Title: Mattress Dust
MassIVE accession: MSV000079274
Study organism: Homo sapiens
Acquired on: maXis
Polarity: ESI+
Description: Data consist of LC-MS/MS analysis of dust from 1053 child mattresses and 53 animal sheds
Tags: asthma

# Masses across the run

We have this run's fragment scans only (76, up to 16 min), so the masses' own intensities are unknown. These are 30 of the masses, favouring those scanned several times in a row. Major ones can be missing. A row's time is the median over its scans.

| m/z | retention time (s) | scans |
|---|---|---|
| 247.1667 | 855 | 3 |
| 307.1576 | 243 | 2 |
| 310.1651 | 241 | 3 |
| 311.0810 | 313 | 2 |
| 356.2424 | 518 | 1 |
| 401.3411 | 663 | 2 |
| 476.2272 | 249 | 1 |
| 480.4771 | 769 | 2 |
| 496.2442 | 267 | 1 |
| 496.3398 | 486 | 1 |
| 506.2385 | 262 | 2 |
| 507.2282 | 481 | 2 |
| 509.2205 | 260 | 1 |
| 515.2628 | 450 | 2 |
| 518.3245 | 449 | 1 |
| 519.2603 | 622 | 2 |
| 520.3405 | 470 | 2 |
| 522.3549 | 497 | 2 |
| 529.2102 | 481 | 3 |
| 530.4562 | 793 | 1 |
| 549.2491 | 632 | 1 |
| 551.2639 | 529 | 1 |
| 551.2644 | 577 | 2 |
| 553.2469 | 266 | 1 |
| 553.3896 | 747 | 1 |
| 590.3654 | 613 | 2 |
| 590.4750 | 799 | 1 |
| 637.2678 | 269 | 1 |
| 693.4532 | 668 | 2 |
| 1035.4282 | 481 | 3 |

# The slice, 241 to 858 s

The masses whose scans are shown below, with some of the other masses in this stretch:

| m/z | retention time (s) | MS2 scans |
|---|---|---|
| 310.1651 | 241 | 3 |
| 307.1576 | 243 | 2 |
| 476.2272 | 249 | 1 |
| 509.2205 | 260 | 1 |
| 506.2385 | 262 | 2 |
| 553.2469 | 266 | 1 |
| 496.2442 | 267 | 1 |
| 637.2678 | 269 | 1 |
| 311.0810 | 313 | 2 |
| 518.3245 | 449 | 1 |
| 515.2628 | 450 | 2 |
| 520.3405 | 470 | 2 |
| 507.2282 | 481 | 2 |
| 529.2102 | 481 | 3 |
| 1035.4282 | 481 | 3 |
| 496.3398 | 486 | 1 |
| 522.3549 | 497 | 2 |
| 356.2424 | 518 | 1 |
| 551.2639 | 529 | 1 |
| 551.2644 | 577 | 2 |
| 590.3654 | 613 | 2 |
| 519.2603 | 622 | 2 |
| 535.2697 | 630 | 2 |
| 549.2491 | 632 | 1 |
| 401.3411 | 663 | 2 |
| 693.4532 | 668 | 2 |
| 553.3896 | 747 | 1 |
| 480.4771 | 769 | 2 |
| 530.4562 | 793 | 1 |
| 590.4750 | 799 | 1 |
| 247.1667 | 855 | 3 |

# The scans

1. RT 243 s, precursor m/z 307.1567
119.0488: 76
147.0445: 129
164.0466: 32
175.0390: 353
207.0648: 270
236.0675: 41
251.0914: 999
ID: Ranked ion formulas (unconfirmed): C17H23O5+ 0.27.

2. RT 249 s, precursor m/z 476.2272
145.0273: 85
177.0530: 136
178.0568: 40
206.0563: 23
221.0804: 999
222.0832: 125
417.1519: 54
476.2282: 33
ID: Ion formula probably C25H34NO8+.
Peak assignments:
476.2282 precursor
417.1519 C22H25O8+
221.0804 C12H13O4+
177.0530 C10H9O3+
145.0273 C9H5O2+

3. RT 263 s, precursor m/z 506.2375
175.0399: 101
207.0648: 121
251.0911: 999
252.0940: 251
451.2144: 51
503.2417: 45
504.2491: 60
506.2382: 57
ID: Ion formula probably C26H36NO9+.
Peak assignments:
506.2382 precursor
251.0911 C13H15O5+
207.0648 C11H11O4+
175.0399 C10H7O3+

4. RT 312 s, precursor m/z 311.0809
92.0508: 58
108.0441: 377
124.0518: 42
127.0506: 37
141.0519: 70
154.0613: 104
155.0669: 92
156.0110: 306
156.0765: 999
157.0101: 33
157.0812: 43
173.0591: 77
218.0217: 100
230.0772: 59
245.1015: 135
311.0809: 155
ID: Likely Sulfadimethoxine, COc1cc(NS(=O)(=O)c2ccc(N)cc2)nc(OC)n1 (C12H14N4O4S, [M+H]+). Class: Benzene and substituted derivatives.
Peak assignments:
311.0809 precursor
245.1015 C12H13N4O2+
156.0765 C6H10N3O2+ (piece *Nc1cc(OC)nc(OC)n1)
156.0110 C6H6NO2S+ (piece *S(=O)(=O)c1ccc(N)cc1)
154.0613 C6H8N3O2+ (piece *Nc1cc(OC)nc(OC)n1)
108.0441 C6H6NO+
92.0508 C6H6N+ (piece *c1ccc(N)cc1)
Structure candidates for C12H14N4O4S [M+H]+, most likely first:
Sulfadimethoxine, COc1cc(NS(=O)(=O)c2ccc(N)cc2)nc(OC)n1: 0.79
sulphamoprine, COc1cc(OC)nc(NS(=O)(=O)c2ccc(N)cc2)n1: 0.09
Sulfadoxine, COc1ncnc(NS(=O)(=O)c2ccc(N)cc2)c1OC: 0.05
other: 0.07

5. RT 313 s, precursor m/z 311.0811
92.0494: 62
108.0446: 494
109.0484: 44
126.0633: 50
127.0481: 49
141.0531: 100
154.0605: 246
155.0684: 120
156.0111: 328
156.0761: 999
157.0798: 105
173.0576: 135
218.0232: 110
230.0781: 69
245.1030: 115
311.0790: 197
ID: Likely Sulfadimethoxine, COc1cc(NS(=O)(=O)c2ccc(N)cc2)nc(OC)n1 (C12H14N4O4S, [M+H]+). Class: Benzene and substituted derivatives.
Peak assignments:
311.0790 precursor
245.1030 C12H13N4O2+
218.0232 C6H8N3O4S+ (piece *S(=O)(=O)Nc1cc(OC)nc(OC)n1)
156.0761 C6H10N3O2+ (piece *Nc1cc(OC)nc(OC)n1)
156.0111 C6H6NO2S+ (piece *S(=O)(=O)c1ccc(N)cc1)
154.0605 C6H8N3O2+ (piece *Nc1cc(OC)nc(OC)n1)
108.0446 C6H6NO+
92.0494 C6H6N+ (piece *c1ccc(N)cc1)
Structure candidates for C12H14N4O4S [M+H]+, most likely first:
Sulfadimethoxine, COc1cc(NS(=O)(=O)c2ccc(N)cc2)nc(OC)n1: 0.78
sulphamoprine, COc1cc(OC)nc(NS(=O)(=O)c2ccc(N)cc2)n1: 0.09
Sulfadoxine, COc1ncnc(NS(=O)(=O)c2ccc(N)cc2)c1OC: 0.05
other: 0.08

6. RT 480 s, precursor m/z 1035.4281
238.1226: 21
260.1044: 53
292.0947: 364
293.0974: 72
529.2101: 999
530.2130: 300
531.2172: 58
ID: Ion formula C64H60N4NaO8+; adduct and structure open. Much of the strong signal is not assigned to this ion.

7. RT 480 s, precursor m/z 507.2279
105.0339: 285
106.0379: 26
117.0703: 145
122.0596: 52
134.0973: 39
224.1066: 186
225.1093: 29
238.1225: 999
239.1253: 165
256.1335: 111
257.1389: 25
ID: Neutral formula C32H30N2O4 ([M+H]+); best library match Asperphenamate, SMILES O=C(NC(COC(=O)C(Cc1ccccc1)NC(=O)c1ccccc1)Cc1ccccc1)c1ccccc1. Class: Carboxylic acids and derivatives.
Peak assignments:
256.1335 C16H18NO2+
238.1225 C16H16NO+ (piece *CC(Cc1ccccc1)NC(=O)c1ccccc1)
224.1066 C15H14NO+ (piece *C(Cc1ccccc1)NC(=O)c1ccccc1)
134.0973 C9H12N+
122.0596 C7H8NO+ (piece *NC(=O)c1ccccc1)
117.0703 C9H9+
105.0339 C7H5O+ benzoyl

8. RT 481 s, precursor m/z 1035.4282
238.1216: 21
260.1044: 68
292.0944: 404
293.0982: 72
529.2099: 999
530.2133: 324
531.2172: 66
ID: Appears at about the same time as scan 7, and the two masses fit one molecule, C32H30N2O4, as [M+H]+ there and [2M+Na]+ here. That would make the ion C64H60N4NaO8+.

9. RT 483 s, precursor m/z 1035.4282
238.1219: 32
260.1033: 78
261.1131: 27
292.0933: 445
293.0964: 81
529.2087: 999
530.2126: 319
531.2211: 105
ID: Comes out with scan 7, and together they fit one molecule, C32H30N2O4, as [M+H]+ there and [2M+Na]+ here. That would make the ion C64H60N4NaO8+.

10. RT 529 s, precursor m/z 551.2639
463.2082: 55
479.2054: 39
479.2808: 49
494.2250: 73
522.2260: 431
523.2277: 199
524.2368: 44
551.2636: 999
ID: Likely formula C33H34N4O4 ([M+H]+, ion C33H35N4O4+). Class: Tetrapyrroles and derivatives.
Peak assignments:
551.2636 precursor
479.2808 C31H35N4O+
479.2054 C29H27N4O3+
463.2082 C29H27N4O2+
Structure candidates for C33H34N4O4 [M+H]+, most likely first:
CCCC1=C(C)c2cc3nc(cc4[nH]c(cc5[nH]c6c(c1n2)C(=O)OC(=O)c6c5C)C(CC)C4C)C(C(C)=O)=C3C: 0.20
CCC1=C(C)C2=NC1=CC1=NC3=C(C(=O)OC(=O)C3=C1C)C1=NC(=CC3=NC(=C2)C(CC)=C3C)C(C)C1CCCO (in silico): 0.05
other: 0.75

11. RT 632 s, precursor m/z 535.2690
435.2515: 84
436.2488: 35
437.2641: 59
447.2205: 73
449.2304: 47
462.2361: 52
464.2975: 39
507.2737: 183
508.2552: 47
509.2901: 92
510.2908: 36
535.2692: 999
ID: Neutral losses: HCN to 508.2552, CO to 507.2737.

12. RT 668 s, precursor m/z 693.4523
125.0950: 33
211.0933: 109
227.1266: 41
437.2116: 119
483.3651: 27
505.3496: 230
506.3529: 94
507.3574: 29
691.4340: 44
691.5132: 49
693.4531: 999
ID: Ion formula probably C37H66NaO10+.
Peak assignments:
693.4531 precursor
437.2116 C21H34NaO8+
211.0933 C9H16NaO4+

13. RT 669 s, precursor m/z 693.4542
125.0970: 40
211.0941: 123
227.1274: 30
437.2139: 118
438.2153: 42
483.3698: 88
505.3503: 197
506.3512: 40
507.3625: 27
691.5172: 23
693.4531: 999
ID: Ion formula probably C37H66NaO10+.
Peak assignments:
693.4531 precursor
437.2139 C21H34NaO8+
125.0970 C8H13O+

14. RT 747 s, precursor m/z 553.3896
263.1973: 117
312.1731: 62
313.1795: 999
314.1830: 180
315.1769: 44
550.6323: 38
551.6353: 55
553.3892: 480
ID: Likely formula C30H58O5S ([M+Na]+, ion C30H58NaO5S+).
Peak assignments:
553.3892 precursor
263.1973 C15H28NaO2+
Structure candidates for C30H58O5S [M+Na]+, most likely first:
Didodecyl 3,3'-sulphinylbispropionate, CCCCCCCCCCCCOC(=O)CC[S+]([O-])CCC(=O)OCCCCCCCCCCCC: 0.37
other: 0.63

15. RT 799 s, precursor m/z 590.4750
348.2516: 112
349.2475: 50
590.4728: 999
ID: Likely formula C34H65NO5 ([M+Na]+, ion C34H65NNaO5+). Class: Carboxylic acids and derivatives.
Peak assignments:
590.4728 precursor
348.2516 C19H35NNaO3+
Structure candidates for C34H65NO5 [M+Na]+, most likely first:
CC(C)CCCCCCCCCCCC(=O)OC(CCCCCCCCCCCC(C)C)CC(=O)NCC(=O)O: 0.49
NAGly 15:0/17:0, CCCCCCCCCCCCCCC(=O)OC(CCCCCCCC)CCCCCCCC(=O)NCC(=O)O: 0.16
CCCCCCCCCCCCCCC(CC(=O)NCC(=O)O)OC(=O)CCCCCCCCCCCC(C)C: 0.05
other: 0.30

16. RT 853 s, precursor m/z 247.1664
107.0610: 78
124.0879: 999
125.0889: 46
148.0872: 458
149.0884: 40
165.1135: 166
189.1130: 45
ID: Ion formula probably C12H19N6+.
Peak assignments:
189.1130 C10H13N4+
165.1135 C8H13N4+
148.0872 C8H10N3+
124.0879 C6H10N3+
107.0610 C6H7N2+

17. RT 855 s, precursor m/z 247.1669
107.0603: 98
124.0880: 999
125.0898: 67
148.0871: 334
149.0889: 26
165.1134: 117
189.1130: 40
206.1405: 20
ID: Ion formula probably C12H19N6+.
Peak assignments:
189.1130 C10H13N4+
165.1134 C8H13N4+
148.0871 C8H10N3+
124.0880 C6H10N3+
107.0603 C6H7N2+

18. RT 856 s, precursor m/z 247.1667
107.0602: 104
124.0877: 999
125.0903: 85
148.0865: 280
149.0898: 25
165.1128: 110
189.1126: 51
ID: Ion formula probably C12H19N6+.
Peak assignments:
189.1126 C10H13N4+
165.1128 C8H13N4+
148.0865 C8H10N3+
124.0877 C6H10N3+
107.0602 C6H7N2+

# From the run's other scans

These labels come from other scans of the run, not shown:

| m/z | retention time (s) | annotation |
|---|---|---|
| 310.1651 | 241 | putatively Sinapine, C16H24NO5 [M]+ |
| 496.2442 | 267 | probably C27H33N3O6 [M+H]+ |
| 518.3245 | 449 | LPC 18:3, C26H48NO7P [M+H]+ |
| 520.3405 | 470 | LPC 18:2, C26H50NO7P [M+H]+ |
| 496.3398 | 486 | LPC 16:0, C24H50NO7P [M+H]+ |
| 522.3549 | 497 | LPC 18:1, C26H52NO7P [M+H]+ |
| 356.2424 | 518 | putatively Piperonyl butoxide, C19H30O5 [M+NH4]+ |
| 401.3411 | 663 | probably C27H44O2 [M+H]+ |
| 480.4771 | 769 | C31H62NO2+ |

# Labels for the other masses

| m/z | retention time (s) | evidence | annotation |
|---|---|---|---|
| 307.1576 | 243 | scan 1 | not assigned |
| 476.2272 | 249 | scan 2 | tentatively C25H34NO8+ |
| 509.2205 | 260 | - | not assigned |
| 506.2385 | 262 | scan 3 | tentatively C26H36NO9+ |
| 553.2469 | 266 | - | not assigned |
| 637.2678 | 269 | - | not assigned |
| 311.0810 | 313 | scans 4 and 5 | likely Sulfadimethoxine, C12H14N4O4S [M+H]+, often an added standard |
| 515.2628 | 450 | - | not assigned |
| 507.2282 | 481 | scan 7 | putatively Asperphenamate, C32H30N2O4 [M+H]+ |
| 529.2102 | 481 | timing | probably [M+Na]+ of the molecule that gives 507.2282 (putatively Asperphenamate) |
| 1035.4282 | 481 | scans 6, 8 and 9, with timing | probably [2M+Na]+ of the molecule that gives 507.2282 (putatively Asperphenamate) |
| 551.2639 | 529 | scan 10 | probably C33H34N4O4 [M+H]+ |
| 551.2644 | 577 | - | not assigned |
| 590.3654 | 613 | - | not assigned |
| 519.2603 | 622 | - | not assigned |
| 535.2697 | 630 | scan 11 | not assigned |
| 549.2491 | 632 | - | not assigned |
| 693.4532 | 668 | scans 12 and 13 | tentatively C37H66NaO10+ |
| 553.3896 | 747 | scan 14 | probably C30H58O5S [M+Na]+ |
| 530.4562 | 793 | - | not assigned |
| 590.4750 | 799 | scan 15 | probably C34H65NO5 [M+Na]+ |
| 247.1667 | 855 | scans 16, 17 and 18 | tentatively C12H19N6+ |

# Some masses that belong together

- At 481 s, 3 masses probably come from one molecule, putatively Asperphenamate (C32H30N2O4): 507.2282 [M+H]+, 529.2102 [M+Na]+ and 1035.4282 [2M+Na]+.